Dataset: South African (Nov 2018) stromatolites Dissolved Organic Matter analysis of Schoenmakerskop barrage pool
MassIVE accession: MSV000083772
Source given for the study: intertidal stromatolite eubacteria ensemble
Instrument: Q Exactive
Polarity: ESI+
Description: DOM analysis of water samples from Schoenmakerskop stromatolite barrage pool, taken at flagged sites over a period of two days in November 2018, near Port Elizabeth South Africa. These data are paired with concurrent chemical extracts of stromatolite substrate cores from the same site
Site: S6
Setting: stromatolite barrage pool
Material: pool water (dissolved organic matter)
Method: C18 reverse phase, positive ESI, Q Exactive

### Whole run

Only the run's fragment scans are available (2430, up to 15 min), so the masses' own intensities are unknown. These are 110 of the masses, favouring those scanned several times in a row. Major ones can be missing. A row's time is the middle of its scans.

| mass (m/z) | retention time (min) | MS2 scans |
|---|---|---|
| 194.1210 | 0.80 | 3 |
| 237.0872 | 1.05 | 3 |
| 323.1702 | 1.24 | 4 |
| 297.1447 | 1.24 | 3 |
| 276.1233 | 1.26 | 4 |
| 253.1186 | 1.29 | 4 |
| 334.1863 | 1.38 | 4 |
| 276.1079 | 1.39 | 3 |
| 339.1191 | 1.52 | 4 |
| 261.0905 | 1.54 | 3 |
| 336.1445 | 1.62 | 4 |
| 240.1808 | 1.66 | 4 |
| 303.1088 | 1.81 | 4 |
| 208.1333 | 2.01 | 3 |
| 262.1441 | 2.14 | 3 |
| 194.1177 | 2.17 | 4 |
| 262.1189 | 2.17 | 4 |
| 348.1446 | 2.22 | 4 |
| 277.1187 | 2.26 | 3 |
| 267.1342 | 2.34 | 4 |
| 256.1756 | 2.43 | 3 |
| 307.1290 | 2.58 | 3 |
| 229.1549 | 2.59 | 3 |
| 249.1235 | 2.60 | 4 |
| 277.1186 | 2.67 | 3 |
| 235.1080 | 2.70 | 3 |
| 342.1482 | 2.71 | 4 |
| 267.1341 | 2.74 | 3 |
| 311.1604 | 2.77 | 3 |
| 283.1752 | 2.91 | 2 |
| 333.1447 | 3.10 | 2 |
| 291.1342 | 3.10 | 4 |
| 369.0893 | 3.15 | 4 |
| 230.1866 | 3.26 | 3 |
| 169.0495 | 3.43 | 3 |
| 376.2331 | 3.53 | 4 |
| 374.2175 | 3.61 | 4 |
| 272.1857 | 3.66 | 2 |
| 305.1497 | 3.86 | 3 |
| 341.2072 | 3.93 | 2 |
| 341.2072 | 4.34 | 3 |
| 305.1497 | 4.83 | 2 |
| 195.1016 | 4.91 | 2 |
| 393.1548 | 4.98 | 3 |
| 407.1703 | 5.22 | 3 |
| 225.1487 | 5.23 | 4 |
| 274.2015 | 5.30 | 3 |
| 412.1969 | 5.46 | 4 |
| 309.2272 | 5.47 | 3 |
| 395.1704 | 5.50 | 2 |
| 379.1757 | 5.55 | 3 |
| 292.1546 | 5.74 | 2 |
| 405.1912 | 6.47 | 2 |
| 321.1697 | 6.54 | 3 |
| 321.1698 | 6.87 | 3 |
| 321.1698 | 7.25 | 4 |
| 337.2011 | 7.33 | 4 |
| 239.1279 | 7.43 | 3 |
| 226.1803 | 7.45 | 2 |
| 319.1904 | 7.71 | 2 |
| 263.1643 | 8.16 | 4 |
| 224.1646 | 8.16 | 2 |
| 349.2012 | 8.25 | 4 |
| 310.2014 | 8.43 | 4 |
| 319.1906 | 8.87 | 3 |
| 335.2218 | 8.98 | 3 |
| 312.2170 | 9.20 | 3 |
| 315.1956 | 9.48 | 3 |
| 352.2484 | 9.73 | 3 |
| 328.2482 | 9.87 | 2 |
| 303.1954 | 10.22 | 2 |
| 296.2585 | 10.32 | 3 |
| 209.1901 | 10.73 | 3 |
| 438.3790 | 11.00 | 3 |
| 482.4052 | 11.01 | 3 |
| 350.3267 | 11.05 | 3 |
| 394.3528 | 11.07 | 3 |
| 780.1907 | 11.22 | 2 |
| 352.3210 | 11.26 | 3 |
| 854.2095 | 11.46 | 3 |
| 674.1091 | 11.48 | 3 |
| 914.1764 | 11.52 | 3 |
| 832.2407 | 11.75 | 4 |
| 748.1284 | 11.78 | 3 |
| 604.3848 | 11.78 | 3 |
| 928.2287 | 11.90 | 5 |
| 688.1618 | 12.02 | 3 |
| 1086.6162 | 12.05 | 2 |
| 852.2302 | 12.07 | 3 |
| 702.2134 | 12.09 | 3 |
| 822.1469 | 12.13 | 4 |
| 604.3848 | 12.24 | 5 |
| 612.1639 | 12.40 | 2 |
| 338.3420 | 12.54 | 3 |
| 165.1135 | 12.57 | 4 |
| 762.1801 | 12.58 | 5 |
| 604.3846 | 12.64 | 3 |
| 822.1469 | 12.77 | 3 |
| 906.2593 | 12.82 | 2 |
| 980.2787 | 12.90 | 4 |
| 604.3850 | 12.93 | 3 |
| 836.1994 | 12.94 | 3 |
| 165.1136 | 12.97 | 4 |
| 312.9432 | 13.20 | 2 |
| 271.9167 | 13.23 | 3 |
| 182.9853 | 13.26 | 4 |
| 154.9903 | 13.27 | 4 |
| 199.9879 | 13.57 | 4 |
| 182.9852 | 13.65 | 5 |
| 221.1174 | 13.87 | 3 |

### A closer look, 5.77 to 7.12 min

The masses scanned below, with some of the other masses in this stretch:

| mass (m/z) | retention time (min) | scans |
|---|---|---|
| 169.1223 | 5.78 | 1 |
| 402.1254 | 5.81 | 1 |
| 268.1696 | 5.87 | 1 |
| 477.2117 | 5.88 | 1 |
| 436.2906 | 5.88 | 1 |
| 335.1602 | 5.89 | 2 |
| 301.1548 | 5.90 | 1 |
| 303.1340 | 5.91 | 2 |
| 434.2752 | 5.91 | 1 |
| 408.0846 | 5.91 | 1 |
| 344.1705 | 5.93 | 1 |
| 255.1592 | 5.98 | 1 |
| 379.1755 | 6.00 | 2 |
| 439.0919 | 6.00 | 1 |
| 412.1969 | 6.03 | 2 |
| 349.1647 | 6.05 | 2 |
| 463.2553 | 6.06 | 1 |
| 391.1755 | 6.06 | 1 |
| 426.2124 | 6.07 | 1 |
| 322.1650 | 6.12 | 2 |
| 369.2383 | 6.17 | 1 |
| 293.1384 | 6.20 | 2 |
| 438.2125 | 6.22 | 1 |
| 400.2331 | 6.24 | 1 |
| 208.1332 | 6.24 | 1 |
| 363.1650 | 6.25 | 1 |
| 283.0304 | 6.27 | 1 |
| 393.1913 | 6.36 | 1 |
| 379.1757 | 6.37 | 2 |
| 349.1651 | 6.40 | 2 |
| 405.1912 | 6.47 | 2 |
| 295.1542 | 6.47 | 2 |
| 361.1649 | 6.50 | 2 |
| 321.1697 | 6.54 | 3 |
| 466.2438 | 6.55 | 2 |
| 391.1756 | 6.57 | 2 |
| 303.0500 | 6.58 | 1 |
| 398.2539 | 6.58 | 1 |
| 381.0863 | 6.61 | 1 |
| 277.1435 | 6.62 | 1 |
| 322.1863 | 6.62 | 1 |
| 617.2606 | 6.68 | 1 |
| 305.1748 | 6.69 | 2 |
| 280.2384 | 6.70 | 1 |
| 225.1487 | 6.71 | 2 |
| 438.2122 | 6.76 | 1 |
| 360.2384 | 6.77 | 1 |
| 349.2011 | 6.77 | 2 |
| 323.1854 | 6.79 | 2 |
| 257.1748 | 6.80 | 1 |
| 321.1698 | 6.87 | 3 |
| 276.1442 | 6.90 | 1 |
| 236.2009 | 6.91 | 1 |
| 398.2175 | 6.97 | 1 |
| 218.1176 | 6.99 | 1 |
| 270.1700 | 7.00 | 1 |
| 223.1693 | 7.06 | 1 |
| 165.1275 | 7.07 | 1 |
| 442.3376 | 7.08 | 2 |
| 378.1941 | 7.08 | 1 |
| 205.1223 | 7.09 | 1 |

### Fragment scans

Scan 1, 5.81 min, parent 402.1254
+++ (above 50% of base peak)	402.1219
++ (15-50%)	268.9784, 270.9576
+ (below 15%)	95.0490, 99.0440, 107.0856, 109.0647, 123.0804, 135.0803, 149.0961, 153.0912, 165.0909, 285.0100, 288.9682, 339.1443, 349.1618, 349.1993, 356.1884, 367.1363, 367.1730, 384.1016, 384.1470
Fragments with one fitting formula: 165.0909 C10H13O2+, 153.0912 C9H13O2+, 149.0961 C10H13O+, 135.0803 C9H11O+, 109.0647 C7H9O+, 107.0856 C8H11+, 99.0440 C5H7O2+, 95.0490 C6H7O+. No confident formula. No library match.

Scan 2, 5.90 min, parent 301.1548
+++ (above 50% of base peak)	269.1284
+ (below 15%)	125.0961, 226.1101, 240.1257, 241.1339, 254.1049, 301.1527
Likely formula C17H20N2O3 ([M+H]+, ion C17H21N2O3+).
Peak assignments:
- 125.0961 C8H13O+
- 240.1257 C15H16N2O+•
- 241.1339 C15H17N2O+ loss of C2H4O2
- 269.1284 C16H17N2O2+ loss of CH4O
- 301.1527 C17H21N2O3+ precursor

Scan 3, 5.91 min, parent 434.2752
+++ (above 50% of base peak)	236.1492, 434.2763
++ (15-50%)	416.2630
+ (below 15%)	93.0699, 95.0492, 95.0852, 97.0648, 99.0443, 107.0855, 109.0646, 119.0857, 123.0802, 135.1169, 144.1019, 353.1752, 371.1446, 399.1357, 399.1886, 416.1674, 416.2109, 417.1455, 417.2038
Best formula C21H39NO8 as [M+H]+; not identified further.
Peak assignments:
- 93.0699 C7H9+
- 95.0492 C6H7O+
- 95.0852 C7H11+
- 97.0648 C6H9O+
- 99.0443 C5H7O2+
- 107.0855 C8H11+
- 109.0646 C7H9O+
- 119.0857 C9H11+
- 135.1169 C10H15+
- 144.1019 C7H14NO2+
- 236.1492 C10H22NO5+
- 416.2630 C21H38NO7+ loss of H2O
- 434.2763 C21H40NO8+ precursor

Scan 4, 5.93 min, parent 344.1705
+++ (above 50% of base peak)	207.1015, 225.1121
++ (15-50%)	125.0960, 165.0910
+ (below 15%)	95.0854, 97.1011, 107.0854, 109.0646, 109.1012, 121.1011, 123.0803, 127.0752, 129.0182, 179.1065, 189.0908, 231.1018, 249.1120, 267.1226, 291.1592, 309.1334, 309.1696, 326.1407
Likely formula C16H22O7 ([M+NH4]+, ion C16H26NO7+).
Peak assignments:
- 95.0854 C7H11+
- 97.1011 C7H13+
- 107.0854 C8H11+
- 109.0646 C7H9O+
- 109.1012 C8H13+
- 125.0960 C8H13O+
- 127.0752 C7H11O2+
- 129.0182 C5H5O4+
- 165.0910 C10H13O2+
- 179.1065 C11H15O2+
- 189.0908 C12H13O2+
- 207.1015 C12H15O3+
- 225.1121 C12H17O4+
- 231.1018 C14H15O3+
- 249.1120 C14H17O4+
- 267.1226 C14H19O5+ loss of C2H7NO2
- 309.1334 C16H21O6+ loss of H2O + NH3

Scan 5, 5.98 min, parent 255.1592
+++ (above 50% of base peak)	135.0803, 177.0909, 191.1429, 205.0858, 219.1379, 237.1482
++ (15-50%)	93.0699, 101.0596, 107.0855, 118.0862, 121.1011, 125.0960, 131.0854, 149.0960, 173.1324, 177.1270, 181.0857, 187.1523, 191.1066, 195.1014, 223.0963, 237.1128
Likely formula C14H22O4 ([M+H]+, ion C14H23O4+).
Peak assignments:
- 93.0699 C7H9+
- 101.0596 C5H9O2+
- 107.0855 C8H11+
- 125.0960 C8H13O+
- 131.0854 C10H11+
- 135.0803 C9H11O+
- 149.0960 C10H13O+
- 173.1324 C13H17+
- 177.0909 C11H13O2+
- 177.1270 C12H17O+ loss of C2H6O3
- 181.0857 C10H13O3+ loss of C4H10O
- 191.1066 C12H15O2+
- 191.1429 C13H19O+ loss of CH2O2 + H2O
- 195.1014 C11H15O3+ loss of C3H8O
- 219.1379 C14H19O2+ loss of 2 H2O
- 237.1482 C14H21O3+ loss of H2O

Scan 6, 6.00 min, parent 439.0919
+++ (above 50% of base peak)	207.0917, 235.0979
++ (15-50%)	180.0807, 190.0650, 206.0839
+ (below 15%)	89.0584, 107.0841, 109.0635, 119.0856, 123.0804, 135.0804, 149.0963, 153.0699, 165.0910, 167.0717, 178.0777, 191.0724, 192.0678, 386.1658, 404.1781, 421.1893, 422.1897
Tentative formulas, best first: C17H19N4O8S+, score 0.59. If right, neutral C17H18N4O8S, [M+H]+. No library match.

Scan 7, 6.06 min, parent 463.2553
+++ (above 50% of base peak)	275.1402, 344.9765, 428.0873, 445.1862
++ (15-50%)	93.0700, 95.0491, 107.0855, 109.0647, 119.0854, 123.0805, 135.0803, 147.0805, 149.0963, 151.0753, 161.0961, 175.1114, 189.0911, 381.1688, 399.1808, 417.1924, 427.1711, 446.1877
Likely formula C23H34N4O6 ([M+H]+, ion C23H35N4O6+). This scan alone may not settle the call.
Peak assignments:
- 93.0700 C7H9+
- 95.0491 C6H7O+
- 107.0855 C8H11+
- 109.0647 C7H9O+
- 119.0854 C9H11+
- 135.0803 C9H11O+
- 147.0805 C10H11O+
- 149.0963 C10H13O+
- 151.0753 C9H11O2+
- 161.0961 C11H13O+
- 175.1114 C12H15O+
- 189.0911 C12H13O2+
- 381.1688 C21H23N3O4+•

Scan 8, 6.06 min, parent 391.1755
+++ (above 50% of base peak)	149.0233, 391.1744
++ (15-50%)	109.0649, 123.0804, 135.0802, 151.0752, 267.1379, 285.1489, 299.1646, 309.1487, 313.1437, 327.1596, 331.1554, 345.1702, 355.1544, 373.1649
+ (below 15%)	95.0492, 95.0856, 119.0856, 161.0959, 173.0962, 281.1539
Composition C21H27O7+; not identified further.
Peak assignments:
- 95.0492 C6H7O+
- 95.0856 C7H11+
- 109.0649 C7H9O+
- 119.0856 C9H11+
- 135.0802 C9H11O+
- 149.0233 C8H5O3+
- 151.0752 C9H11O2+
- 161.0959 C11H13O+
- 173.0962 C12H13O+
- 267.1379 C18H19O2+
- 281.1539 C19H21O2+
- 285.1489 C18H21O3+
- 299.1646 C19H23O3+ loss of C2H4O4
- 309.1487 C20H21O3+
- 313.1437 C19H21O4+ loss of C2H6O3
- 327.1596 C20H23O4+ loss of CH2O2 + H2O
- 345.1702 C20H25O5+ loss of CH2O2
- 355.1544 C21H23O5+ loss of 2 H2O
- 373.1649 C21H25O6+ loss of H2O
- 391.1744 C21H27O7+ precursor

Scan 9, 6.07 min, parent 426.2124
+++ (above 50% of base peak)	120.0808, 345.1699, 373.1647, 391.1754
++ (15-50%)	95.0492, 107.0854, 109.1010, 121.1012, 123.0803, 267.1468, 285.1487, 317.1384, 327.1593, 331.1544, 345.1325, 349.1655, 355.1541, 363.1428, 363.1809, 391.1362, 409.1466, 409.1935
Composition C21H32NO8+; not identified further.
Peak assignments:
- 95.0492 C6H7O+
- 107.0854 C8H11+
- 109.1010 C8H13+
- 267.1468 C14H21NO4+•
- 285.1487 C18H21O3+
- 317.1384 C18H21O5+
- 327.1593 C20H23O4+
- 331.1544 C19H23O5+
- 345.1325 C19H21O6+
- 345.1699 C20H25O5+
- 349.1655 C19H25O6+ loss of C2H7NO2
- 355.1541 C21H23O5+
- 363.1428 C19H23O7+
- 363.1809 C20H27O6+ loss of CH5NO2
- 373.1647 C21H25O6+ loss of 2 H2O + NH3
- 391.1754 C21H27O7+ loss of H2O + NH3

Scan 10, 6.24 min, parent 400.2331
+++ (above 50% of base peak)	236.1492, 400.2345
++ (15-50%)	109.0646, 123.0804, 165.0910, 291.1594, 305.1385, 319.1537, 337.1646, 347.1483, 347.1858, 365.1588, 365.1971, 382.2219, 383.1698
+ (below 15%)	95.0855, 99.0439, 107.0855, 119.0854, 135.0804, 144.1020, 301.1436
Tentative composition C20H34NO7+.
Peak assignments:
- 95.0855 C7H11+
- 99.0439 C5H7O2+
- 107.0855 C8H11+
- 109.0646 C7H9O+
- 119.0854 C9H11+
- 135.0804 C9H11O+
- 144.1020 C7H14NO2+
- 165.0910 C10H13O2+
- 236.1492 C10H22NO5+
- 291.1594 C17H23O4+
- 301.1436 C18H21O4+
- 305.1385 C17H21O5+
- 319.1537 C18H23O5+
- 337.1646 C18H25O6+
- 347.1858 C20H27O5+ loss of 2 H2O + NH3
- 382.2219 C20H32NO6+ loss of H2O
- 400.2345 C20H34NO7+ precursor

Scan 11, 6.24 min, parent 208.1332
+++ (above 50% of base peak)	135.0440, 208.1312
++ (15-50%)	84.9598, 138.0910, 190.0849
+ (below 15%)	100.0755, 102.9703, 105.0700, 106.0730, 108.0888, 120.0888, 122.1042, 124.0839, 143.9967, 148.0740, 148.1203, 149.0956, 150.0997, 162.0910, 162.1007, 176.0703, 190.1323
Neutral losses: C2H6O to 162.0910. Fragments with one fitting formula: 162.0910 C10H12NO+, 149.0956 C10H13O+, 138.0910 C8H12NO+, 105.0700 C8H9+, 100.0755 C5H10NO+. Tentative formulas, best first: C12H18NO2+, score 0.41. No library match.

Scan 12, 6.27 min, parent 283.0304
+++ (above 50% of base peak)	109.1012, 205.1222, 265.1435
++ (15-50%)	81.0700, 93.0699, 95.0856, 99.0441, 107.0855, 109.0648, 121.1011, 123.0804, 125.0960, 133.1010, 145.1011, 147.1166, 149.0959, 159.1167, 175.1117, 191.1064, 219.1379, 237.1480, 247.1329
Fragments with one fitting formula: 81.0700 C6H9+. No confident formula. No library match.

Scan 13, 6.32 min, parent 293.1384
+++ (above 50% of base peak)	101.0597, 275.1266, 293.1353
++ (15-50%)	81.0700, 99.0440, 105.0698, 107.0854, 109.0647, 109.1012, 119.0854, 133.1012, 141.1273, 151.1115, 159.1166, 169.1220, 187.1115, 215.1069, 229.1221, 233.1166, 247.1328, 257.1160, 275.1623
Neutral losses: H2O to 275.1266, CH2O2 to 247.1328, C2H4O2 to 233.1166, CH2O2 + H2O to 229.1221. Fragments with one fitting formula: 169.1220 C10H17O2+, 159.1166 C12H15+, 151.1115 C10H15O+, 141.1273 C9H17O+, 133.1012 C10H13+, 119.0854 C9H11+, 109.1012 C8H13+, 109.0647 C7H9O+, 107.0854 C8H11+, 105.0698 C8H9+, 101.0597 C5H9O2+, 99.0440 C5H7O2+, 81.0700 C6H9+. No confident formula. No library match.

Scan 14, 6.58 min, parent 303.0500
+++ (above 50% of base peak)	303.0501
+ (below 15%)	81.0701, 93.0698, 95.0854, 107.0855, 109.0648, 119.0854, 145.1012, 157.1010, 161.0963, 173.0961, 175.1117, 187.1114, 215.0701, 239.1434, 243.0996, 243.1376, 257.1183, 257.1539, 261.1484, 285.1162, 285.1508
Tentative composition C15H11O7+.

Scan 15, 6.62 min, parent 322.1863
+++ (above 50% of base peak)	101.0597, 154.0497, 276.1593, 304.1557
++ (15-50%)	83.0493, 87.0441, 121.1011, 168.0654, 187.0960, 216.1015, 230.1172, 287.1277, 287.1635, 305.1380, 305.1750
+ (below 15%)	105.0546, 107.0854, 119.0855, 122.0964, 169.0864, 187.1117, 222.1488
Composition C14H28NO7+; not identified further. This scan alone may not settle the call.
Peak assignments:
- 83.0493 C5H7O+
- 87.0441 C4H7O2+
- 101.0597 C5H9O2+
- 105.0546 C4H9O3+
- 107.0854 C8H11+
- 119.0855 C9H11+
- 154.0497 C7H8NO3+
- 168.0654 C8H10NO3+
- 169.0864 C9H13O3+
- 187.0960 C9H15O4+
- 187.1117 C13H15O+
- 222.1488 C13H20NO2+

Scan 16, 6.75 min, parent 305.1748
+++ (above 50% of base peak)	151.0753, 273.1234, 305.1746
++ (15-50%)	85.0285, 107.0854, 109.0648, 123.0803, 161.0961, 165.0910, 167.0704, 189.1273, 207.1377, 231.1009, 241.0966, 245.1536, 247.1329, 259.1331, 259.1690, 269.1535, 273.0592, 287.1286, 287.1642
Composition C18H25O4+; not identified further.
Peak assignments:
- 85.0285 C4H5O2+
- 107.0854 C8H11+
- 109.0648 C7H9O+
- 151.0753 C9H11O2+
- 161.0961 C11H13O+
- 165.0910 C10H13O2+
- 167.0704 C9H11O3+
- 189.1273 C13H17O+
- 207.1377 C13H19O2+ loss of C5H6O2
- 231.1009 C14H15O3+ loss of C4H10O
- 245.1536 C16H21O2+ loss of C2H4O2
- 247.1329 C15H19O3+ loss of C3H6O
- 259.1331 C16H19O3+ loss of C2H6O
- 259.1690 C17H23O2+ loss of CH2O2
- 269.1535 C18H21O2+ loss of 2 H2O
- 287.1642 C18H23O3+ loss of H2O
- 305.1746 C18H25O4+ precursor

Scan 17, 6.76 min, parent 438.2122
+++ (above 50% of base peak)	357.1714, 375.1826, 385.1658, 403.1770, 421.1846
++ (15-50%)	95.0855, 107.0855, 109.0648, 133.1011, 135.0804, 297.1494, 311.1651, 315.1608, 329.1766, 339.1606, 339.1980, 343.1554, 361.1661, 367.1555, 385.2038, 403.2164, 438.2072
Likely formula C22H28O8 ([M+NH4]+, ion C22H32NO8+).

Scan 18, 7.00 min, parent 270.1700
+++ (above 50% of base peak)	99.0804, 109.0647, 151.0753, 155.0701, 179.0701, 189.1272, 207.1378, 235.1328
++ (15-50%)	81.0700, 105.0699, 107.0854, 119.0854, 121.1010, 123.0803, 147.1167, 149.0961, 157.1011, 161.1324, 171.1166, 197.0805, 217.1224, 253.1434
Composition C14H24NO4+; not identified further.
Peak assignments:
- 81.0700 C6H9+
- 99.0804 C6H11O+
- 105.0699 C8H9+
- 107.0854 C8H11+
- 109.0647 C7H9O+
- 119.0854 C9H11+
- 147.1167 C11H15+
- 149.0961 C10H13O+
- 151.0753 C9H11O2+
- 155.0701 C8H11O3+
- 157.1011 C12H13+
- 161.1324 C12H17+
- 171.1166 C13H15+
- 189.1272 C13H17O+
- 197.0805 C10H13O4+ loss of C4H11N
- 207.1378 C13H19O2+ loss of CH5NO2
- 217.1224 C14H17O2+ loss of 2 H2O + NH3
- 235.1328 C14H19O3+ loss of H2O + NH3
- 253.1434 C14H21O4+ loss of NH3

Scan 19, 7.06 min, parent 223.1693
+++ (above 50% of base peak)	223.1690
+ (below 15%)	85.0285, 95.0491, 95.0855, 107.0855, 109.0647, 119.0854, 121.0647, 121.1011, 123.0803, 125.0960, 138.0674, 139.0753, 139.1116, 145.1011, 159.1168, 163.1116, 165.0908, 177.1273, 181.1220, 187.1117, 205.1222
Likely formula C14H22O2 ([M+H]+, ion C14H23O2+).
Peak assignments:
- 85.0285 C4H5O2+
- 95.0491 C6H7O+
- 95.0855 C7H11+
- 107.0855 C8H11+
- 109.0647 C7H9O+
- 119.0854 C9H11+
- 121.0647 C8H9O+
- 125.0960 C8H13O+ loss of C6H10O
- 138.0674 C8H10O2+•
- 139.0753 C8H11O2+ loss of C6H12
- 139.1116 C9H15O+ loss of C5H8O
- 145.1011 C11H13+
- 159.1168 C12H15+
- 163.1116 C11H15O+ loss of C3H8O
- 165.0908 C10H13O2+ loss of C4H10
- 177.1273 C12H17O+ loss of C2H6O
- 181.1220 C11H17O2+ loss of C3H6
- 223.1690 C14H23O2+ precursor

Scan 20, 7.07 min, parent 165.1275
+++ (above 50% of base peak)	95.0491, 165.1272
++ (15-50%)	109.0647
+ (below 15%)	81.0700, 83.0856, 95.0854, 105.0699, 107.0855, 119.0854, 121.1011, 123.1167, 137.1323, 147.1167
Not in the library, but it fragments like Cashmeran (CC1C(C)(C)C2=C(C(=O)CCC2)C1(C)C) offset by -42.0470 = -C3H6. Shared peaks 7, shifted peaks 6. That gives C11H16O ([M+H]+). The formula is firmer than the structure.
Peak assignments:
- 81.0700 C6H9+ loss of C5H8O
- 95.0491 C6H7O+ loss of C5H10
- 95.0854 C7H11+ loss of C4H6O
- 105.0699 C8H9+ loss of C3H8O
- 107.0855 C8H11+ loss of C3H6O
- 109.0647 C7H9O+ loss of C4H8
- 119.0854 C9H11+ loss of C2H6O
- 147.1167 C11H15+ loss of H2O
- 165.1272 C11H17O+ precursor

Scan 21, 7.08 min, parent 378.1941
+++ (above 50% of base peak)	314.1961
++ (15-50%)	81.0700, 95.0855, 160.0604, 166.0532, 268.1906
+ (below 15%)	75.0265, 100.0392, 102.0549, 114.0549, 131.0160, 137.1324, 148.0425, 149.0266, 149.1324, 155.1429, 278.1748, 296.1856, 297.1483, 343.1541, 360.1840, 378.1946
Likely formula C17H31NO6S ([M+H]+, ion C17H32NO6S+). Likely class: Carboxylic acids and derivatives.
Peak assignments:
- 75.0265 C3H7S+
- 81.0700 C6H9+
- 95.0855 C7H11+
- 102.0549 C4H8NO2+
- 114.0549 C5H8NO2+
- 137.1324 C10H17+
- 149.0266 C5H9O3S+
- 149.1324 C11H17+
- 155.1429 C10H19O+
- 160.0604 C6H10NO4+
- 166.0532 C5H12NO3S+
- 268.1906 C15H26NO3+
- 278.1748 C16H24NO3+
- 296.1856 C16H26NO4+
- 314.1961 C16H28NO5+ loss of CH4OS
- 360.1840 C17H30NO5S+ loss of H2O
- 378.1946 C17H32NO6S+ precursor

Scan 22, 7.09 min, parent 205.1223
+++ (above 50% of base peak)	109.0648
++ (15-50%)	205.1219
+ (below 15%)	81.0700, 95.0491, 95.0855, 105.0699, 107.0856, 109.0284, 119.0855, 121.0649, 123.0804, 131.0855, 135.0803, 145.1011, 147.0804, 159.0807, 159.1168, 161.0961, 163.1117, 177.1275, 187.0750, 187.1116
Composition C13H17O2+; not identified further.
Peak assignments:
- 95.0491 C6H7O+
- 95.0855 C7H11+
- 105.0699 C8H9+
- 109.0284 C6H5O2+ loss of C7H12
- 109.0648 C7H9O+ loss of C6H8O
- 119.0855 C9H11+ loss of C4H6O2
- 131.0855 C10H11+ loss of C3H6O2
- 145.1011 C11H13+ loss of C2H4O2
- 147.0804 C10H11O+ loss of C3H6O
- 159.1168 C12H15+ loss of CH2O2
- 163.1117 C11H15O+ loss of C2H2O
- 187.1116 C13H15O+ loss of H2O
- 205.1219 C13H17O2+ precursor

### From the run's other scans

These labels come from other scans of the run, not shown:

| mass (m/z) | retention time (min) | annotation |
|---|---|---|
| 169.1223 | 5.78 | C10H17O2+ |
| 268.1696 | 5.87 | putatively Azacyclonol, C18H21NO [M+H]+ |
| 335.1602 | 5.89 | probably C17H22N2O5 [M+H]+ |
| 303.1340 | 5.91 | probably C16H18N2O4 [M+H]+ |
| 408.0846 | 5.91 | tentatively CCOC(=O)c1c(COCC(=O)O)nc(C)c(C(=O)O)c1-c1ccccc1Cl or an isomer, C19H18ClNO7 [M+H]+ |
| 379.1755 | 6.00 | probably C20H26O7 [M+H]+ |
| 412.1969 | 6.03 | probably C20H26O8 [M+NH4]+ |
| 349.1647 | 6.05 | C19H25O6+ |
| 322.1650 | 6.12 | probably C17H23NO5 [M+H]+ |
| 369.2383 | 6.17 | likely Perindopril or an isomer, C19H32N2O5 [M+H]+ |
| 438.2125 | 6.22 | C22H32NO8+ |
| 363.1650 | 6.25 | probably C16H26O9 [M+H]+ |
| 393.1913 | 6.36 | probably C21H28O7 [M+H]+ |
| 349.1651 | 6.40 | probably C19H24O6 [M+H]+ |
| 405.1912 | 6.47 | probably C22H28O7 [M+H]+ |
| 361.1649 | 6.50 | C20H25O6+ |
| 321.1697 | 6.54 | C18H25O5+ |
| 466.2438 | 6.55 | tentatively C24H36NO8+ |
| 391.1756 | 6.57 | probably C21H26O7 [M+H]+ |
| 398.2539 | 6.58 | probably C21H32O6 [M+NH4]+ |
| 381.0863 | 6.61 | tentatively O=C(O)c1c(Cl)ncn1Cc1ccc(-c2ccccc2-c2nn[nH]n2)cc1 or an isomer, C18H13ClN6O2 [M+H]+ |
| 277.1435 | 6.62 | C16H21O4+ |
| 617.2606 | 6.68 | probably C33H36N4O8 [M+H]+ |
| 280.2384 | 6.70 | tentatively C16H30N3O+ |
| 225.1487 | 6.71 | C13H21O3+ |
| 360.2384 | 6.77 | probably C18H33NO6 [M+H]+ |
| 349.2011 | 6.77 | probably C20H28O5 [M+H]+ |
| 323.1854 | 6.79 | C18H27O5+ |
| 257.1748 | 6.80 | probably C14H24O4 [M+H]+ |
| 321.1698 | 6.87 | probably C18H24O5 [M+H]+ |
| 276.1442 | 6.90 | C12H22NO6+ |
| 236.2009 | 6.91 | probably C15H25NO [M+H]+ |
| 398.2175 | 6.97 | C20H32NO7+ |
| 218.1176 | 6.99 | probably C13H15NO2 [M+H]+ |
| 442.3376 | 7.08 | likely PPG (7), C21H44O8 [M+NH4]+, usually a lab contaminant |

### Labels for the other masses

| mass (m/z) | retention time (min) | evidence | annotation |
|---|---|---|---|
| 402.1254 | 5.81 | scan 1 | unlabelled |
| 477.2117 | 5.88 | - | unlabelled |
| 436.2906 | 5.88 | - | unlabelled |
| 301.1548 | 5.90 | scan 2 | probably C17H20N2O3 [M+H]+ |
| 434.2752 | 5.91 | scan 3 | probably C21H39NO8 [M+H]+ |
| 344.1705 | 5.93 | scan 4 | probably C16H22O7 [M+NH4]+ |
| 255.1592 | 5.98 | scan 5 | probably C14H22O4 [M+H]+ |
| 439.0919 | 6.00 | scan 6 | unlabelled |
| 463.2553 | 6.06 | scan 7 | probably C23H34N4O6 [M+H]+ |
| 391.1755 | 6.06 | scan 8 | C21H27O7+ |
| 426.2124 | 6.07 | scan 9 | C21H32NO8+ |
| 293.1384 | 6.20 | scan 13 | unlabelled |
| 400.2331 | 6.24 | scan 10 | tentatively C20H34NO7+ |
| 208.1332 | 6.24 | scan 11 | unlabelled |
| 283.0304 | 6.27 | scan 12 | unlabelled |
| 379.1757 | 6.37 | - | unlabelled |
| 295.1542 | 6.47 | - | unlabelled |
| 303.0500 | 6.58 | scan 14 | tentatively C15H11O7+ |
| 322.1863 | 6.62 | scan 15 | probably C14H28NO7+ |
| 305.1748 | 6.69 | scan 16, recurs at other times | C18H25O4+ (perhaps background, or a peak's tail) |
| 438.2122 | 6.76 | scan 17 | probably C22H28O8 [M+NH4]+ |
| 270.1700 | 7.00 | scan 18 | C14H24NO4+ |
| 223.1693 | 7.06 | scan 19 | probably C14H22O2 [M+H]+ |
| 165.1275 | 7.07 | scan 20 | probably C11H16O [M+H]+ |
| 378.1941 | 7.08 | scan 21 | probably C17H31NO6S [M+H]+ |
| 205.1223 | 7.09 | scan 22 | C13H17O2+ |